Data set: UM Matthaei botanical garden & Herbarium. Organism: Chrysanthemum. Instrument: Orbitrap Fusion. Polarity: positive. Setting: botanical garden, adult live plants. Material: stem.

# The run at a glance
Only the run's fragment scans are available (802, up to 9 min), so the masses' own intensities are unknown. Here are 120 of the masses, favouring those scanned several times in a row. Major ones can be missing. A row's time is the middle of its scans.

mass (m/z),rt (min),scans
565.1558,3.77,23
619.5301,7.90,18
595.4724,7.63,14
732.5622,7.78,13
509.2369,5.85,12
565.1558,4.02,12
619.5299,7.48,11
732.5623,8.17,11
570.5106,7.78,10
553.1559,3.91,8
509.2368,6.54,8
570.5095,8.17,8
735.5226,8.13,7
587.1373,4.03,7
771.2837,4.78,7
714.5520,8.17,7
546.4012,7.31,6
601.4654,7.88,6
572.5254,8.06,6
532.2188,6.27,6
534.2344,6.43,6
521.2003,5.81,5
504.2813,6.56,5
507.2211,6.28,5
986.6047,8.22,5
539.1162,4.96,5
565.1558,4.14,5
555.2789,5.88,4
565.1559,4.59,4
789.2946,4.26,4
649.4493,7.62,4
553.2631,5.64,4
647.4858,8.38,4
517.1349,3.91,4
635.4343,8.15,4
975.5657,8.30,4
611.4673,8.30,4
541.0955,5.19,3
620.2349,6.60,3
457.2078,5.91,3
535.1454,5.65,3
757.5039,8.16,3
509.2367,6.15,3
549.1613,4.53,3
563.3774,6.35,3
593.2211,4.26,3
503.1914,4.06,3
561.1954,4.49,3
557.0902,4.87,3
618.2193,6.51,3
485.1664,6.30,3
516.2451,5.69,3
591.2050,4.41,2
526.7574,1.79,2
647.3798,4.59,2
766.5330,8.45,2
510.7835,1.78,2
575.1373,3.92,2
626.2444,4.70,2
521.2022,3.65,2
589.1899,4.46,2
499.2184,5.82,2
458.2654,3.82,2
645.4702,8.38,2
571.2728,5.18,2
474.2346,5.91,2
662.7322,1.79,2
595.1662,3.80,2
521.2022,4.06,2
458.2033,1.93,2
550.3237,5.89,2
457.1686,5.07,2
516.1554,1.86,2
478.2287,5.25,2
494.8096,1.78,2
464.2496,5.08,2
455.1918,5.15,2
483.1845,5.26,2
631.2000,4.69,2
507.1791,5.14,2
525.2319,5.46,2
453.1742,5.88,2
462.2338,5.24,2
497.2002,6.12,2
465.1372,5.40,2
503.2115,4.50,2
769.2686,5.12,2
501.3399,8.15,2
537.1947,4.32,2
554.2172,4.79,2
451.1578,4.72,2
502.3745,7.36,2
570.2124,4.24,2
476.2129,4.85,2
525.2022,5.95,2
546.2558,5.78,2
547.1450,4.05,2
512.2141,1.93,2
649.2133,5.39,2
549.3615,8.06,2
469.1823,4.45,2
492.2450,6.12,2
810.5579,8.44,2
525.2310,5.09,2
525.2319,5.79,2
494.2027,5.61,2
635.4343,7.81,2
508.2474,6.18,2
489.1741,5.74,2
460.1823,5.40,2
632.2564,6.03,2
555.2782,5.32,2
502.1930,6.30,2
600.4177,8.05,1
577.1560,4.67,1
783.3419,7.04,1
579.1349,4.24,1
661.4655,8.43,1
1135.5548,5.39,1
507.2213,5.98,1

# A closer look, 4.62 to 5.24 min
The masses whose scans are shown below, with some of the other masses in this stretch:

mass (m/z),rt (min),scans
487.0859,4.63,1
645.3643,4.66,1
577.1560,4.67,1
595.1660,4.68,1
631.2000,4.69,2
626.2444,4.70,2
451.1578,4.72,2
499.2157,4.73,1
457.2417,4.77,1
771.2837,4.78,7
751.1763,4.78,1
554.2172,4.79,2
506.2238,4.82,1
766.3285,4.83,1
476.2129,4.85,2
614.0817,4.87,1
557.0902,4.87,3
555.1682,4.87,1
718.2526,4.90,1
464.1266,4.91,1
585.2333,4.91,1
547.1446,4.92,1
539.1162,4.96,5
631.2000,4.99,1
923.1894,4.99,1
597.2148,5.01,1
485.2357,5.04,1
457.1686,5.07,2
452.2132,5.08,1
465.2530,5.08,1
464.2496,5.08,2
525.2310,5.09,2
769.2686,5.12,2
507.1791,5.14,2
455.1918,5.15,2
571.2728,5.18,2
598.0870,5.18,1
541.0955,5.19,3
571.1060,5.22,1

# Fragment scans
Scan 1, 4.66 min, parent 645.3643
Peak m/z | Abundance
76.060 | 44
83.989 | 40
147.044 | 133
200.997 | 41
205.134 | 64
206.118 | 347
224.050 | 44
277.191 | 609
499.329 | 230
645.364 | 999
The ion is C36H53O10+. A better scan would help confirm this.

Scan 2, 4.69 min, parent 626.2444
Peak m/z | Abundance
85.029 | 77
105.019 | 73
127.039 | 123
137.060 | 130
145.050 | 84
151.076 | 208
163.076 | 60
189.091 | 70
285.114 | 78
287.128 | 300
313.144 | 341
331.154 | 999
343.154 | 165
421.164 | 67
Ion C29H40NO14+, likely [M+NH4]+ of C29H36O14; structure open. Confidence 0.94.
Fragment ions:
  m/z 343.154 C20H23O5+
  m/z 331.154 C19H23O5+
  m/z 313.144 C19H21O4+
  m/z 287.128 C17H19O4+
  m/z 285.114 C17H17O4+
  m/z 189.091 C12H13O2+
  m/z 163.076 C10H11O2+
  m/z 151.076 C9H11O2+
  m/z 145.050 C6H9O4+
  m/z 137.060 C8H9O2+
  m/z 127.039 C6H7O3+
  m/z 105.019 C3H5O4+
  m/z 85.029 C4H5O2+
Ranked candidates for C29H36O14 [M+NH4]+:
  0.21 COc1cc(C2Oc3c(OC)cc(CCCO)cc3C2COC2OC(COC(=O)CC(=O)O)C(O)C(O)C2O)ccc1O (in silico)
  0.79 not listed

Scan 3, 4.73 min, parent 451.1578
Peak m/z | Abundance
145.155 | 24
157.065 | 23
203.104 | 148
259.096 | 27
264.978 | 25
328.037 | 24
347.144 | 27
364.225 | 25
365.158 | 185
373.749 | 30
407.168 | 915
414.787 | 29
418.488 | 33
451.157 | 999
Ion C20H28NaO10+, likely [M+Na]+ of C20H28O10; structure open. Confidence 0.94.
Fragment ions:
  m/z 451.157 C20H28NaO10+ precursor
  m/z 407.168 C19H28NaO8+ (CO2 lost)
  m/z 365.158 C17H26NaO7+ (C3H2O3 lost)
  m/z 203.104 C11H16NaO2+

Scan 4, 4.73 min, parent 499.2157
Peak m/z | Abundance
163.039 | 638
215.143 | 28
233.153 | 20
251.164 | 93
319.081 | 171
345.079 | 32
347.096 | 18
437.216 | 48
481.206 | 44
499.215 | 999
Ion C22H36NaO11+, likely [M+Na]+ of C22H36O11; structure open. A better scan would help confirm this. Confidence 0.91.
Fragment ions:
  m/z 499.215 C22H36NaO11+ precursor
  m/z 481.206 C22H34NaO10+ (H2O lost)
  m/z 437.216 C21H34NaO8+ (CH2O3 lost)
  m/z 345.079 C12H18NaO10+
  m/z 251.164 C15H23O3+
  m/z 215.143 C15H19O+
  m/z 163.039 C9H7O3+
Ranked candidates for C22H36O11 [M+Na]+:
  0.12 C=CC(C)(CCC=C(C)CO)OC1OC(COC(=O)CC(C)(O)CC(=O)O)C(O)C(O)C1O (in silico)
  0.88 not listed

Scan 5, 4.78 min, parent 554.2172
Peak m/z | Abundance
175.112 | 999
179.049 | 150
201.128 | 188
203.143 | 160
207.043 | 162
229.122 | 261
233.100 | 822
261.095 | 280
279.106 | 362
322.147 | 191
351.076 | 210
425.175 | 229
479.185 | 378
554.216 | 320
Ion C25H36N3O9S+, likely [M+H]+ of C25H35N3O9S; structure open. Confidence 0.95. Likely class: Carboxylic acids and derivatives.
Fragment ions:
  m/z 554.216 C25H36N3O9S+ precursor
  m/z 479.185 C23H31N2O7S+ (C2H5NO2 lost)
  m/z 425.175 C20H29N2O6S+
  m/z 351.076 C13H19O9S+
  m/z 322.147 C17H24NO3S+
  m/z 279.106 C15H19O3S+
  m/z 261.095 C15H17O2S+
  m/z 233.100 C14H17OS+
  m/z 229.122 C15H17O2+
  m/z 203.143 C14H19O+
  m/z 201.128 C14H17O+
  m/z 175.112 C12H15O+

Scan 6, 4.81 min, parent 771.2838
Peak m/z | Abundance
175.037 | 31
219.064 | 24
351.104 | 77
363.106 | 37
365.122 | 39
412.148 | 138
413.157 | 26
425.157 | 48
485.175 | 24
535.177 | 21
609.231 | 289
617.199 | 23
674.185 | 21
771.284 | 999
Ion C37H48NaO16+, likely [M+Na]+ of C37H48O16; structure open. Confidence 0.96.
Fragment ions:
  m/z 771.284 C37H48NaO16+ precursor
  m/z 609.231 C31H38NaO11+
  m/z 535.177 C24H32NaO12+
  m/z 425.157 C22H26NaO7+
  m/z 413.157 C21H26NaO7+
  m/z 351.104 C15H20NaO8+
  m/z 219.064 C10H12NaO4+
  m/z 175.037 C8H8NaO3+
Ranked candidates for C37H48O16 [M+Na]+:
  0.13 COc1cc(C(O)C(CO)Oc2c(OC)cc(C3Oc4c(OC)cc(CCCO)cc4C3CO)cc2OC)ccc1OC1OC(CO)C(O)C(O)C1O (in silico)
  0.07 COc1cc(CC2COC(c3cc(OC)c(OC(CO)C(O)c4ccc(OC5OC(CO)C(O)C(O)C5O)c(OC)c4)c(OC)c3)C2CO)ccc1O (in silico)
  0.80 not listed

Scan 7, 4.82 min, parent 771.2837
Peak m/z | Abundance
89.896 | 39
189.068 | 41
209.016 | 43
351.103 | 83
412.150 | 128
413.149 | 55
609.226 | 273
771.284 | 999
The ion is C37H48NaO16+. A better scan would help confirm this.

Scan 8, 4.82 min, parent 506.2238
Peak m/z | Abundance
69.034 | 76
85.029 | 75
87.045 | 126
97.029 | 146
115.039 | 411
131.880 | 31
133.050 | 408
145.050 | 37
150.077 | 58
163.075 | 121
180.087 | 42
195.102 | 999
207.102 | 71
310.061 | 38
Ion C22H36NO12+, likely [M+NH4]+ of C22H32O12; structure open. Confidence 0.98. Likely class: Organooxygen compounds.
Fragment ions:
  m/z 207.102 C12H15O3+
  m/z 195.102 C11H15O3+
  m/z 180.087 C6H14NO5+
  m/z 163.075 C10H11O2+
  m/z 150.077 C5H12NO4+
  m/z 133.050 C5H9O4+
  m/z 115.039 C5H7O3+
  m/z 97.029 C5H5O2+
  m/z 87.045 C4H7O2+
  m/z 85.029 C4H5O2+
  m/z 69.034 C4H5O+
Ranked candidates for C22H32O12 [M+NH4]+:
  0.19 C=CCc1cc(OC)c(OC2OC(COC3OCC(O)(CO)C3O)C(O)C(O)C2O)c(OC)c1 (in silico)
  0.81 not listed

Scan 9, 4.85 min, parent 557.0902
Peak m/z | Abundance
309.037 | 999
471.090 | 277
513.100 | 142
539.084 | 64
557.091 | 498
[M+Na]+ of C24H22O14; probably Luteolin 7-O-(6''-malonylglucoside), O=C(O)CC(=O)OCC1OC(Oc2cc(O)c3c(=O)cc(-c4ccc(O)c(O)c4)oc3c2)C(O)C(O)C1O or a near isomer. Confidence 0.84.
Fragment ions:
  m/z 557.091 C24H22NaO14+ precursor
  m/z 513.100 C23H22NaO12+ (CO2 lost)
  m/z 471.090 C21H20NaO11+ (C3H2O3 lost)
  m/z 309.037 C15H10NaO6+
Ranked candidates for C24H22O14 [M+Na]+:
  0.19 Luteolin 7-O-(6''-malonylglucoside), O=C(O)CC(=O)OCC1OC(Oc2cc(O)c3c(=O)cc(-c4ccc(O)c(O)c4)oc3c2)C(O)C(O)C1O
  0.81 not listed

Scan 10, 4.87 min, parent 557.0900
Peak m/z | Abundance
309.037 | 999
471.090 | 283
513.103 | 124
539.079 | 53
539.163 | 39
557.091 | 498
[M+Na]+ of C24H22O14; probably Luteolin 7-O-(6''-malonylglucoside), O=C(O)CC(=O)OCC1OC(Oc2cc(O)c3c(=O)cc(-c4ccc(O)c(O)c4)oc3c2)C(O)C(O)C1O or a near isomer. Confidence 0.84.
Fragment ions:
  m/z 557.091 C24H22NaO14+ precursor
  m/z 539.079 C24H20NaO13+ (H2O lost)
  m/z 513.103 C23H22NaO12+ (CO2 lost)
  m/z 471.090 C21H20NaO11+ (C3H2O3 lost)
  m/z 309.037 C15H10NaO6+
Ranked candidates for C24H22O14 [M+Na]+:
  0.19 Luteolin 7-O-(6''-malonylglucoside), O=C(O)CC(=O)OCC1OC(Oc2cc(O)c3c(=O)cc(-c4ccc(O)c(O)c4)oc3c2)C(O)C(O)C1O
  0.81 not listed

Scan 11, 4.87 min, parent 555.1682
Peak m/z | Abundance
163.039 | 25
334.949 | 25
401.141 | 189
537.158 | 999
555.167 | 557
Ion formula probably C23H32NaO14+. Confidence 0.74.
Fragment ions:
  m/z 555.167 C23H32NaO14+ precursor
  m/z 537.158 C23H30NaO13+ (H2O lost)
  m/z 401.141 C16H26NaO10+
Ranked candidates for C23H32O14 [M+Na]+:
  0.12 CC=CC(O)=C1C(=O)C(O)(C2OC(CO)C(O)C(O)C2O)C(=O)C(C(O)C2OCC(O)C(C)C2O)=C1O
  0.88 not listed

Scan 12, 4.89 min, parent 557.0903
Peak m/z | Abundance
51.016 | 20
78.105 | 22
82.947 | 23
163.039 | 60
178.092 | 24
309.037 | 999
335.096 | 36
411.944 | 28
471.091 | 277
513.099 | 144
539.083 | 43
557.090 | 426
[M+Na]+ of C24H22O14; probably Luteolin 7-O-(6''-malonylglucoside), O=C(O)CC(=O)OCC1OC(Oc2cc(O)c3c(=O)cc(-c4ccc(O)c(O)c4)oc3c2)C(O)C(O)C1O or a near isomer. Confidence 0.84.
Fragment ions:
  m/z 557.090 C24H22NaO14+ precursor
  m/z 539.083 C24H20NaO13+ (H2O lost)
  m/z 513.099 C23H22NaO12+ (CO2 lost)
  m/z 471.091 C21H20NaO11+ (C3H2O3 lost)
  m/z 309.037 C15H10NaO6+
  m/z 163.039 C9H7O3+
Ranked candidates for C24H22O14 [M+Na]+:
  0.19 Luteolin 7-O-(6''-malonylglucoside), O=C(O)CC(=O)OCC1OC(Oc2cc(O)c3c(=O)cc(-c4ccc(O)c(O)c4)oc3c2)C(O)C(O)C1O
  0.81 not listed

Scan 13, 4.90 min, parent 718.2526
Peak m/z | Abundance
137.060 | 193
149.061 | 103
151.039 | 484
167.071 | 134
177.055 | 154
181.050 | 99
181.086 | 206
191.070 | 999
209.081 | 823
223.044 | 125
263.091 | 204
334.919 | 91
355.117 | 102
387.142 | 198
Ion formula probably C29H45NNaO18+. Another ion of the same compound would help confirm this. Confidence 0.84.
Fragment ions:
  m/z 387.142 C19H24NaO7+
  m/z 263.091 C14H15O5+
  m/z 223.044 C5H12NaO8+
  m/z 209.081 C11H13O4+
  m/z 191.070 C11H11O3+
  m/z 181.086 C10H13O3+
  m/z 181.050 C9H9O4+
  m/z 177.055 C10H9O3+
  m/z 167.071 C9H11O3+
  m/z 151.039 C8H7O3+
  m/z 149.061 C9H9O2+
  m/z 137.060 C8H9O2+

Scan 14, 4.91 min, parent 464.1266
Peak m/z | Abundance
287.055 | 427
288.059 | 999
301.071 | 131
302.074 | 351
Ion formula probably C22H23O11+. What was isolated is the M+1 isotope of that ion.

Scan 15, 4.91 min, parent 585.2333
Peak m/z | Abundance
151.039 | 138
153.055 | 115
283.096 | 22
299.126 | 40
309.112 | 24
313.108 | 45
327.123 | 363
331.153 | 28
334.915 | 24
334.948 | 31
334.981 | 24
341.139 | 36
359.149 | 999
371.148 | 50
Ion C31H37O11+, likely [M+H]+ of C31H36O11; structure open. Confidence 0.78.
Fragment ions:
  m/z 371.148 C21H23O6+
  m/z 359.149 C20H23O6+
  m/z 327.123 C19H19O5+
  m/z 313.108 C18H17O5+
  m/z 153.055 C8H9O3+
  m/z 151.039 C8H7O3+

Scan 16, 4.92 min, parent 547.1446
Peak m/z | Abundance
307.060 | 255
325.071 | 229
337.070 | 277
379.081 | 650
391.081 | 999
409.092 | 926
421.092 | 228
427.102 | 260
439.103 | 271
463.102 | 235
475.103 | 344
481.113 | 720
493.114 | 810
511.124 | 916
Ion C26H27O13+, likely [M+H]+ of C26H26O13; structure open. Confidence 0.92. Likely class: Flavonoids.
Fragment ions:
  m/z 511.124 C26H23O11+ (2 H2O lost)
  m/z 493.114 C26H21O10+ (3 H2O lost)
  m/z 481.113 C25H21O10+
  m/z 475.103 C26H19O9+
  m/z 463.102 C25H19O9+
  m/z 439.103 C23H19O9+
  m/z 427.102 C22H19O9+
  m/z 421.092 C23H17O8+
  m/z 409.092 C22H17O8+
  m/z 379.081 C21H15O7+
  m/z 337.070 C19H13O6+
  m/z 325.071 C18H13O6+
  m/z 307.060 C18H11O5+
Ranked candidates for C26H28O14 [M+H-H2O]+:
  0.09 Schaftoside, O=c1cc(-c2ccc(O)cc2)oc2c(C3OCC(O)C(O)C3O)c(O)c(C3OC(CO)C(O)C(O)C3O)c(O)c12
  0.04 Isoschaftoside, O=c1cc(-c2ccc(O)cc2)oc2c(C3OC(CO)C(O)C(O)C3O)c(O)c(C3OCC(O)C(O)C3O)c(O)c12
  0.87 not listed

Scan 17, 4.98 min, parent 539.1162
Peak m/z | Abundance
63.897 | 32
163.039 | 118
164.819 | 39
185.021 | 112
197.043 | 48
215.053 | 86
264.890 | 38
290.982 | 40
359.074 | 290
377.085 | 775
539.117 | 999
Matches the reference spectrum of Isochlorogenic acid A. Formula C25H24O12, ion [M+Na]+, structure Oc1ccc(C=CC(=O)OC2CC(O)(C(=O)O)CC(OC(=O)C=Cc3ccc(O)c(O)c3)C2O)cc1O. Isomers are not excluded. (Organic oxygen compounds / Organooxygen compounds).
Fragment ions:
  m/z 539.117 C25H24NaO12+ precursor
  m/z 377.085 C16H18NaO9+
  m/z 359.074 C16H16NaO8+
  m/z 215.053 C7H12NaO6+
  m/z 197.043 C7H10NaO5+
  m/z 185.021 C9H6NaO3+
  m/z 163.039 C9H7O3+ caffeoyl acylium

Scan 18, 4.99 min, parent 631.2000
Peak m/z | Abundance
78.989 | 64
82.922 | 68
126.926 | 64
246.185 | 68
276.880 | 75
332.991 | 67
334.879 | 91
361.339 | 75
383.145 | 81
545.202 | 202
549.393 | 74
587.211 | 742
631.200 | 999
Precursor loses CO2 to 587.211, C3H2O3 to 545.202. No formula scored well. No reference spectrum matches.

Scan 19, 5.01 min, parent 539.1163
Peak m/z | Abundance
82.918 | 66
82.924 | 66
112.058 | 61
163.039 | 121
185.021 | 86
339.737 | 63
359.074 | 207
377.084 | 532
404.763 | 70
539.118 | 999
[M+Na]+ of C25H24O12; probably Isochlorogenic acid A, O=C(C=Cc1ccc(O)c(O)c1)OC1CC(O)(C(=O)O)CC(OC(=O)C=Cc2ccc(O)c(O)c2)C1O or a near isomer. Confidence 0.90. Likely class: Organooxygen compounds.
Fragment ions:
  m/z 539.118 C25H24NaO12+ precursor
  m/z 377.084 C16H18NaO9+
  m/z 359.074 C16H16NaO8+
  m/z 185.021 C9H6NaO3+
  m/z 163.039 C9H7O3+
Ranked candidates for C25H24O12 [M+Na]+:
  0.36 Isochlorogenic acid A, O=C(C=Cc1ccc(O)c(O)c1)OC1CC(O)(C(=O)O)CC(OC(=O)C=Cc2ccc(O)c(O)c2)C1O
  0.10 3,4-di-O-caffeoylquinic acid, O=C(C=Cc1ccc(O)c(O)c1)OC1CC(O)(C(=O)O)CC(O)C1OC(=O)C=Cc1ccc(O)c(O)c1
  0.08 Cynarin, O=C(C=Cc1ccc(O)c(O)c1)OC1CC(OC(=O)C=Cc2ccc(O)c(O)c2)(C(=O)O)CC(O)C1O
  0.04 1,4-Dicaffeoylquinic acid, O=C(C=Cc1ccc(O)c(O)c1)OC1C(O)CC(OC(=O)C=Cc2ccc(O)c(O)c2)(C(=O)O)CC1O
  0.42 not listed

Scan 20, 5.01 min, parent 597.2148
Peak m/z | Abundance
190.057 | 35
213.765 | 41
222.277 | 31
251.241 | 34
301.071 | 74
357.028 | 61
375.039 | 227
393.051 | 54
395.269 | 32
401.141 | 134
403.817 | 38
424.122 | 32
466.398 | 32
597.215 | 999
Ion formula probably C28H37O14+. A better scan would help confirm this.

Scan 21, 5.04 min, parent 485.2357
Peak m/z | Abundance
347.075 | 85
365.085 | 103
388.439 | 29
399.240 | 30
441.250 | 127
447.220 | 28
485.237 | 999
Ion formula probably C24H37O10+. A better scan would help confirm this.

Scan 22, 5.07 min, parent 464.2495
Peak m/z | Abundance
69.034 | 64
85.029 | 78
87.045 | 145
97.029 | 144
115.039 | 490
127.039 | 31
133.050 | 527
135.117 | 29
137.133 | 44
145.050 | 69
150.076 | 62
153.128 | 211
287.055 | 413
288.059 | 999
The ion is C21H38NO10+. Confidence 1.00. Likely class: Prenol lipids.
Fragment ions:
  m/z 153.128 C10H17O+
  m/z 150.076 C5H12NO4+
  m/z 145.050 C6H9O4+
  m/z 137.133 C10H17+
  m/z 133.050 C5H9O4+
  m/z 115.039 C5H7O3+
  m/z 97.029 C5H5O2+
  m/z 87.045 C4H7O2+
  m/z 85.029 C4H5O2+
  m/z 69.034 C4H5O+

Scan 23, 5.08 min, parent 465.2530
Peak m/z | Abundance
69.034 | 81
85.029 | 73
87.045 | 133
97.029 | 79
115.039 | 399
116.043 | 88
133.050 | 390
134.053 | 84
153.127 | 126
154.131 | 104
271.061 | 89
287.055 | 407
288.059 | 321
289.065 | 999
Ion formula probably C21H38NO10+. What was isolated is the M+1 isotope of that ion.

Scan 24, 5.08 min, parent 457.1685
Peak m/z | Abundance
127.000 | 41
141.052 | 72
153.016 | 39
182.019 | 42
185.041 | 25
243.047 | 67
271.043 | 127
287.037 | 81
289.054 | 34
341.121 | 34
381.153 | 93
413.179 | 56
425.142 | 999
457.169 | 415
Ion C19H30NaO11+, likely [M+Na]+ of C19H30O11; structure open. Confidence 0.98.
Fragment ions:
  m/z 457.169 C19H30NaO11+ precursor
  m/z 425.142 C18H26NaO10+ (CH4O lost)
  m/z 413.179 C18H30NaO9+ (CO2 lost)
  m/z 287.037 C9H12NaO9+
  m/z 271.043 C9H12NaO8+
  m/z 243.047 C8H12NaO7+
  m/z 141.052 C5H10NaO3+
  m/z 127.000 C3H4NaO4+

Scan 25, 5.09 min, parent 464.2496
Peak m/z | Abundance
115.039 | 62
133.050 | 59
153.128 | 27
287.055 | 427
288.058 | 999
The ion is C21H38NO10+. A better scan would help confirm this. Much of the strong signal is not assigned to this ion.

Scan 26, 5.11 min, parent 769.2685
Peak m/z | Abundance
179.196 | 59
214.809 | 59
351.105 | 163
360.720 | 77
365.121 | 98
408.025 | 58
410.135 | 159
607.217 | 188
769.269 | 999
[M+Na]+ of C37H46O16; a weak lead is COc1cc(C2OC(c3cc(OC)c(OC(CO)C(O)c4ccc(OC5OC(CO)C(O)C(O)C5O)c(OC)c4)c(OC)c3)C3COCC23)ccc1O or something close to it. Confidence 0.51.
Fragment ions:
  m/z 769.269 C37H46NaO16+ precursor
  m/z 365.121 C16H22NaO8+
  m/z 351.105 C15H20NaO8+

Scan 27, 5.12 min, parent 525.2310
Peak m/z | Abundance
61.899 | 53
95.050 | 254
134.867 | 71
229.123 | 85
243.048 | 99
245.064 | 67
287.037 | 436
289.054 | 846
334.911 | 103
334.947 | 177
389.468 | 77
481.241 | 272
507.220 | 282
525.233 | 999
Ion C24H38NaO11+, likely [M+Na]+ of C24H38O11; structure open. Confidence 0.87.
Fragment ions:
  m/z 525.233 C24H38NaO11+ precursor
  m/z 507.220 C24H36NaO10+ (H2O lost)
  m/z 481.241 C23H38NaO9+ (CO2 lost)
  m/z 289.054 C9H14NaO9+
  m/z 287.037 C9H12NaO9+
  m/z 245.064 C8H14NaO7+
  m/z 243.048 C8H12NaO7+
  m/z 229.123 C15H17O2+
  m/z 95.050 C6H7O+

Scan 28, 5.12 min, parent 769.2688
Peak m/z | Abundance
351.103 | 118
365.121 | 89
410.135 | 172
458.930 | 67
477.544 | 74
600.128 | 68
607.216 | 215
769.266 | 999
[M+Na]+ of C37H46O16; a weak lead is COc1cc(C2OC(c3cc(OC)c(OC(CO)C(O)c4ccc(OC5OC(CO)C(O)C(O)C5O)c(OC)c4)c(OC)c3)C3COCC23)ccc1O or something close to it. Confidence 0.51.
Fragment ions:
  m/z 769.266 C37H46NaO16+ precursor
  m/z 607.216 C31H36NaO11+
  m/z 365.121 C16H22NaO8+
  m/z 351.103 C24H15O3+

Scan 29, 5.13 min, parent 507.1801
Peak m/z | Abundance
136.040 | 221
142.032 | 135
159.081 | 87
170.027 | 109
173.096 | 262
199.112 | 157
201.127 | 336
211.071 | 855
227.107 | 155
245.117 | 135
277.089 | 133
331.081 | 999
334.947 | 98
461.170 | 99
Formula candidates: C24H31N2O8S+, score 0.15. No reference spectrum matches.

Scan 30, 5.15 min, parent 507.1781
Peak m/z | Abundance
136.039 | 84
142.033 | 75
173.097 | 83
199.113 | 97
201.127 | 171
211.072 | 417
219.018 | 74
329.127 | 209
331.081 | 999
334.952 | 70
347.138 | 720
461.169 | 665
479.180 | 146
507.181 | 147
Formula candidates: C27H27N2O8+, score 0.21. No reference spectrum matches.

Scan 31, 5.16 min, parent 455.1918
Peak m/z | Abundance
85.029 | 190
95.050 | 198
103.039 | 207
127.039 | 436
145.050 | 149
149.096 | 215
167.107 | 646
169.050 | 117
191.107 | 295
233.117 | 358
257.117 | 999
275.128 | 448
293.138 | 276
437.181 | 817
The ion is C22H31O10+. Confidence 1.00.
Fragment ions:
  m/z 437.181 C22H29O9+ (H2O lost)
  m/z 293.138 C16H21O5+
  m/z 275.128 C16H19O4+
  m/z 257.117 C16H17O3+
  m/z 233.117 C14H17O3+
  m/z 191.107 C12H15O2+
  m/z 169.050 C8H9O4+
  m/z 167.107 C10H15O2+
  m/z 149.096 C10H13O+
  m/z 145.050 C6H9O4+
  m/z 127.039 C6H7O3+
  m/z 103.039 C4H7O3+
  m/z 95.050 C6H7O+
  m/z 85.029 C4H5O2+

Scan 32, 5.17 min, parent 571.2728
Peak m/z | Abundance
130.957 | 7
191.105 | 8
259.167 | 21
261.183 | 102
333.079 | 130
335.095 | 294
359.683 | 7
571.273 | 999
Ion C26H44NaO12+, likely [M+Na]+ of C26H44O12; structure open. Confidence 0.98.
Fragment ions:
  m/z 571.273 C26H44NaO12+ precursor
  m/z 335.095 C11H20NaO10+
  m/z 333.079 C11H18NaO10+
  m/z 261.183 C15H26NaO2+
  m/z 259.167 C15H24NaO2+

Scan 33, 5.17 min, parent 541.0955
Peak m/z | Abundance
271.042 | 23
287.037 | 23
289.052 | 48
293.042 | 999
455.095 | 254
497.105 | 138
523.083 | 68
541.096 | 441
[M+Na]+ of C24H22O13; probably O=C(O)CC(=O)OCC1OC(Oc2cc(O)c3c(=O)cc(-c4ccc(O)cc4)oc3c2)C(O)C(O)C1O or a near isomer. Confidence 0.83.
Fragment ions:
  m/z 541.096 C24H22NaO13+ precursor
  m/z 523.083 C24H20NaO12+ (H2O lost)
  m/z 497.105 C23H22NaO11+ (CO2 lost)
  m/z 455.095 C21H20NaO10+ (C3H2O3 lost)
  m/z 293.042 C15H10NaO5+
Ranked candidates for C24H22O13 [M+Na]+:
  0.16 O=C(O)CC(=O)OCC1OC(Oc2cc(O)c3c(=O)cc(-c4ccc(O)cc4)oc3c2)C(O)C(O)C1O
  0.06 Malonylgenistin, O=C(O)CC(=O)OCC1OC(Oc2cc(O)c3c(=O)c(-c4ccc(O)cc4)coc3c2)C(O)C(O)C1O
  0.78 not listed

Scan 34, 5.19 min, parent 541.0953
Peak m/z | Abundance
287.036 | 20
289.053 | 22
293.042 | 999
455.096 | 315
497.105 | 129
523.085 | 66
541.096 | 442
[M+Na]+ of C24H22O13; probably O=C(O)CC(=O)OCC1OC(Oc2cc(O)c3c(=O)cc(-c4ccc(O)cc4)oc3c2)C(O)C(O)C1O or a near isomer. Confidence 0.83.
Fragment ions:
  m/z 541.096 C24H22NaO13+ precursor
  m/z 523.085 C24H20NaO12+ (H2O lost)
  m/z 497.105 C23H22NaO11+ (CO2 lost)
  m/z 455.096 C21H20NaO10+ (C3H2O3 lost)
  m/z 293.042 C15H10NaO5+
Ranked candidates for C24H22O13 [M+Na]+:
  0.16 O=C(O)CC(=O)OCC1OC(Oc2cc(O)c3c(=O)cc(-c4ccc(O)cc4)oc3c2)C(O)C(O)C1O
  0.06 Malonylgenistin, O=C(O)CC(=O)OCC1OC(Oc2cc(O)c3c(=O)c(-c4ccc(O)cc4)coc3c2)C(O)C(O)C1O
  0.78 not listed

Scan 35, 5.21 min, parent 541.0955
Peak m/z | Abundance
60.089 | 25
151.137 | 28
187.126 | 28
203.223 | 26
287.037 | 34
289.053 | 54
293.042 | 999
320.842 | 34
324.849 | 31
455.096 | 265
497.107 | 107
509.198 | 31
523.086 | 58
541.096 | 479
[M+Na]+ of C24H22O13; probably O=C(O)CC(=O)OCC1OC(Oc2cc(O)c3c(=O)cc(-c4ccc(O)cc4)oc3c2)C(O)C(O)C1O or a near isomer. Confidence 0.82.
Fragment ions:
  m/z 541.096 C24H22NaO13+ precursor
  m/z 523.086 C24H20NaO12+ (H2O lost)
  m/z 497.107 C23H22NaO11+ (CO2 lost)
  m/z 455.096 C21H20NaO10+ (C3H2O3 lost)
  m/z 293.042 C15H10NaO5+
  m/z 289.053 C9H14NaO9+
Ranked candidates for C24H22O13 [M+Na]+:
  0.16 O=C(O)CC(=O)OCC1OC(Oc2cc(O)c3c(=O)cc(-c4ccc(O)cc4)oc3c2)C(O)C(O)C1O
  0.06 Malonylgenistin, O=C(O)CC(=O)OCC1OC(Oc2cc(O)c3c(=O)c(-c4ccc(O)cc4)coc3c2)C(O)C(O)C1O
  0.78 not listed

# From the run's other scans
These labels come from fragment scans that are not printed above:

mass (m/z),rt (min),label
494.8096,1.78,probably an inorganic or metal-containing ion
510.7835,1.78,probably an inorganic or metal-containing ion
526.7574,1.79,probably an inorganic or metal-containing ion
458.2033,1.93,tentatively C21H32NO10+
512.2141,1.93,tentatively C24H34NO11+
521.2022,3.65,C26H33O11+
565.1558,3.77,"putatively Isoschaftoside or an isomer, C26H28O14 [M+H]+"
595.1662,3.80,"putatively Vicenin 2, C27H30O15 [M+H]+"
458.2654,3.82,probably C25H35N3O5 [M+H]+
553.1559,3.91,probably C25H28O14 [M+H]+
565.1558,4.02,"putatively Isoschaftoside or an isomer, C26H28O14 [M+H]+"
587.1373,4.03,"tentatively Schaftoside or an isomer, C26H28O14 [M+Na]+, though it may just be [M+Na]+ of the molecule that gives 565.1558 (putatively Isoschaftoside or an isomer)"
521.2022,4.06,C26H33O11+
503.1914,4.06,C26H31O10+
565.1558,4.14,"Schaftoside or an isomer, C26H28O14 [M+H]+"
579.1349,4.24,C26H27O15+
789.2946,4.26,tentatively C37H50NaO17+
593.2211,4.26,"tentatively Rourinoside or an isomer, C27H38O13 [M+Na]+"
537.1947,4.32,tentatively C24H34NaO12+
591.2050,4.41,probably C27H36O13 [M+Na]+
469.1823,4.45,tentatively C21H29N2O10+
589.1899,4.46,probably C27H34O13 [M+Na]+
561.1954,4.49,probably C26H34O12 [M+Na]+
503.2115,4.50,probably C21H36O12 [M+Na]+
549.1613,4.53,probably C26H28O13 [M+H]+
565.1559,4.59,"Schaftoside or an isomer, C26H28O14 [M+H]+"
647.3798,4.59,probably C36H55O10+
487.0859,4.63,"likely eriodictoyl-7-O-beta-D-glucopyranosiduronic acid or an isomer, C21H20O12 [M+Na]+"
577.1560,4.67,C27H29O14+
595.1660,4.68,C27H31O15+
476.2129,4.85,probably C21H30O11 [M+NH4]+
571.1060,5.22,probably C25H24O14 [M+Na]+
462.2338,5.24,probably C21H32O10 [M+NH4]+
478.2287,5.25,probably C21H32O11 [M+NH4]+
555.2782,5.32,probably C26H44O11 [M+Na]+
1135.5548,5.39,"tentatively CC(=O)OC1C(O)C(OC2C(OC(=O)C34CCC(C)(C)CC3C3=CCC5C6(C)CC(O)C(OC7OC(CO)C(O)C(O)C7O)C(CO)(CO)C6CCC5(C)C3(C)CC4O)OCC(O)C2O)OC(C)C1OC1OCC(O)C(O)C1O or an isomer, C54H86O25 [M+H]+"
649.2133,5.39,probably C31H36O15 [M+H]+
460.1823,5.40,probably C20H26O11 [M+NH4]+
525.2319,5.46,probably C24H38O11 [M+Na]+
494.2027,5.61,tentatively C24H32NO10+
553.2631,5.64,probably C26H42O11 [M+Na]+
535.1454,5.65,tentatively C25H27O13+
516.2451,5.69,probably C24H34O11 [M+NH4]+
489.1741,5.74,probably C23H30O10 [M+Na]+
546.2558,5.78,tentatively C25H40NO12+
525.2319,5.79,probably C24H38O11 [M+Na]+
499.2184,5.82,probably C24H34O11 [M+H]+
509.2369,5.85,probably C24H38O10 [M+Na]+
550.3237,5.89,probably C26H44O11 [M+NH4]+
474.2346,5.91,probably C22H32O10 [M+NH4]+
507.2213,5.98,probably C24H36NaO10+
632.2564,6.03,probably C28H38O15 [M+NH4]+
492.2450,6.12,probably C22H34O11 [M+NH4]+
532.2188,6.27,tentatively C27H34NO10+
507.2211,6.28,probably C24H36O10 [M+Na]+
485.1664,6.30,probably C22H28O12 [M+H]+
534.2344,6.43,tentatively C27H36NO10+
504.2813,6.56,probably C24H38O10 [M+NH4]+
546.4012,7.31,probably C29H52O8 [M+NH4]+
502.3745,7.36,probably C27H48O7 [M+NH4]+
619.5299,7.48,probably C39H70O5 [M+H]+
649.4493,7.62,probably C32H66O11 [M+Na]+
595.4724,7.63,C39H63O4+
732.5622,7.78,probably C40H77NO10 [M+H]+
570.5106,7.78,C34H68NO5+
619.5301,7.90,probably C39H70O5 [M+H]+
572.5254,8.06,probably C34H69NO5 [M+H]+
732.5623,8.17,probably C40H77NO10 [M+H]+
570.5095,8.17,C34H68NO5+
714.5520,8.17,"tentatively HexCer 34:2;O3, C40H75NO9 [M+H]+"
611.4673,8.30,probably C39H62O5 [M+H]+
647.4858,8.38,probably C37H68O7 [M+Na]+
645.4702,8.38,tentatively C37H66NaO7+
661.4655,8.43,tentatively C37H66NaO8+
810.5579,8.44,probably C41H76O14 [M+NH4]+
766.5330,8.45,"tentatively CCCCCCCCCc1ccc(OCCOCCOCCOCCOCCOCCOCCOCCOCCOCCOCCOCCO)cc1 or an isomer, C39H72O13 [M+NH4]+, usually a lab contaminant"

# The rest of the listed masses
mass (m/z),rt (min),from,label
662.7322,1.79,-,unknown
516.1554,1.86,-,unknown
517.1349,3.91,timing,probably [M+H-2H2O]+ of the molecule that gives 553.1559 (C25H28O14)
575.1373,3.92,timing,probably [M+Na]+ of the molecule that gives 553.1559 (C25H28O14)
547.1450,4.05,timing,probably [M+H-H2O]+ of the molecule that gives 565.1558 (putatively Isoschaftoside or an isomer)
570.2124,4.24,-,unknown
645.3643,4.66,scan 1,probably C36H53O10+
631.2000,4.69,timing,probably [M+Na]+ of the molecule that gives 626.2444 (C29H36O14)
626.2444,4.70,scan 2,probably C29H36O14 [M+NH4]+
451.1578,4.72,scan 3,probably C20H28O10 [M+Na]+
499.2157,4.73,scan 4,probably C22H36O11 [M+Na]+
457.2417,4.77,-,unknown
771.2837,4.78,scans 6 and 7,probably C37H48O16 [M+Na]+
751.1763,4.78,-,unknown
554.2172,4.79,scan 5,probably C25H35N3O9S [M+H]+
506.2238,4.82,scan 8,probably C22H32O12 [M+NH4]+
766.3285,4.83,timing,probably [M+NH4]+ of the molecule that gives 771.2837 (C37H48O16)
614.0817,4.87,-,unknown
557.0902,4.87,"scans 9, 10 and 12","likely Luteolin 7-O-(6''-malonylglucoside) or an isomer, C24H22O14 [M+Na]+"
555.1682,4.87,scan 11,tentatively C23H32NaO14+
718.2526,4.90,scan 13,tentatively C29H45NNaO18+
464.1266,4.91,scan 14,perhaps an isotope peak of C22H23O11+
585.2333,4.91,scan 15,probably C31H36O11 [M+H]+
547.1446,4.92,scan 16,probably C26H26O13 [M+H]+
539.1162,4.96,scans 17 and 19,"putatively Isochlorogenic acid A, C25H24O12 [M+Na]+"
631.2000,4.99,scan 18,unknown
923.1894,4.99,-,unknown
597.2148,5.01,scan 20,tentatively C28H37O14+
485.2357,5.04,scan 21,tentatively C24H37O10+
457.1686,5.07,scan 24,probably C19H30O11 [M+Na]+
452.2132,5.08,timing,probably [M+NH4]+ of the molecule that gives 457.1686 (C19H30O11)
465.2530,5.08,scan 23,perhaps an isotope peak of C21H38NO10+
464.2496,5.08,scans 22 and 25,C21H38NO10+
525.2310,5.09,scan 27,probably C24H38O11 [M+Na]+
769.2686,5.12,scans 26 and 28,"tentatively COc1cc(C2OC(c3cc(OC)c(OC(CO)C(O)c4ccc(OC5OC(CO)C(O)C(O)C5O)c(OC)c4)c(OC)c3)C3COCC23)ccc1O or an isomer, C37H46O16 [M+Na]+"
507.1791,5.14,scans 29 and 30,unknown
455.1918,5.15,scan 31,C22H31O10+
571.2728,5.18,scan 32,probably C26H44O12 [M+Na]+
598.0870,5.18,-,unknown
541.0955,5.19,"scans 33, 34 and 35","likely O=C(O)CC(=O)OCC1OC(Oc2cc(O)c3c(=O)cc(-c4ccc(O)cc4)oc3c2)C(O)C(O)C1O or an isomer, C24H22O13 [M+Na]+"
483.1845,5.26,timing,probably [M+Na]+ of the molecule that gives 478.2287 (C21H32O11)
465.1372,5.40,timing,probably [M+Na]+ of the molecule that gives 460.1823 (C20H26O11)
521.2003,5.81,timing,probably [M+Na]+ of the molecule that gives 499.2184 (C24H34O11)
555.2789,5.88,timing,probably [M+Na]+ of the molecule that gives 550.3237 (C26H44O11)
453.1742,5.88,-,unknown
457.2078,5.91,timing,probably [M+H]+ of the molecule that gives 474.2346 (C22H32O10)
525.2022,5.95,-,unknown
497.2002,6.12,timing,probably [M+Na]+ of the molecule that gives 492.2450 (C22H34O11)
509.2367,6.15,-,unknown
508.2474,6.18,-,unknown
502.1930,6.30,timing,probably [M+NH4]+ of the molecule that gives 485.1664 (C22H28O12)
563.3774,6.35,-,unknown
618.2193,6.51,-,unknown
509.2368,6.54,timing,probably [M+Na]+ of the molecule that gives 504.2813 (C24H38O10)
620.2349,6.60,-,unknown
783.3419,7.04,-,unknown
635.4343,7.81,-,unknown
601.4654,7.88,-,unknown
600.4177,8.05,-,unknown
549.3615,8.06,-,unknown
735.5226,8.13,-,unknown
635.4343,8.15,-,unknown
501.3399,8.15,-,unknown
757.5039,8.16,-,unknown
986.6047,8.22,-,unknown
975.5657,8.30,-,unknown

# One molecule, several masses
- At 3.91 min, 3 masses probably come from one molecule, C25H28O14: 553.1559 [M+H]+, 575.1373 [M+Na]+ and 517.1349 [M+H-2H2O]+.
- At 4.02 min, 2 masses probably come from one molecule, putatively Isoschaftoside or an isomer (C26H28O14): 565.1558 [M+H]+ and 547.1450 [M+H-H2O]+.
- At 4.70 min, 2 masses probably come from one molecule, C29H36O14: 626.2444 [M+NH4]+ and 631.2000 [M+Na]+.
- At 4.78 min, 2 masses probably come from one molecule, C37H48O16: 771.2837 [M+Na]+ and 766.3285 [M+NH4]+.
- At 5.07 min, 2 masses probably come from one molecule, C19H30O11: 457.1686 [M+Na]+ and 452.2132 [M+NH4]+.
- At 5.25 min, 2 masses probably come from one molecule, C21H32O11: 478.2287 [M+NH4]+ and 483.1845 [M+Na]+.
- At 5.40 min, 2 masses probably come from one molecule, C20H26O11: 460.1823 [M+NH4]+ and 465.1372 [M+Na]+.
- At 5.82 min, 2 masses probably come from one molecule, C24H34O11: 499.2184 [M+H]+ and 521.2003 [M+Na]+.
- At 5.89 min, 2 masses probably come from one molecule, C26H44O11: 550.3237 [M+NH4]+ and 555.2789 [M+Na]+.
- At 5.91 min, 2 masses probably come from one molecule, C22H32O10: 474.2346 [M+NH4]+ and 457.2078 [M+H]+.
- At 6.12 min, 2 masses probably come from one molecule, C22H34O11: 492.2450 [M+NH4]+ and 497.2002 [M+Na]+.
- At 6.30 min, 2 masses probably come from one molecule, C22H28O12: 485.1664 [M+H]+ and 502.1930 [M+NH4]+.
- At 6.56 min, 2 masses probably come from one molecule, C24H38O10: 504.2813 [M+NH4]+ and 509.2368 [M+Na]+.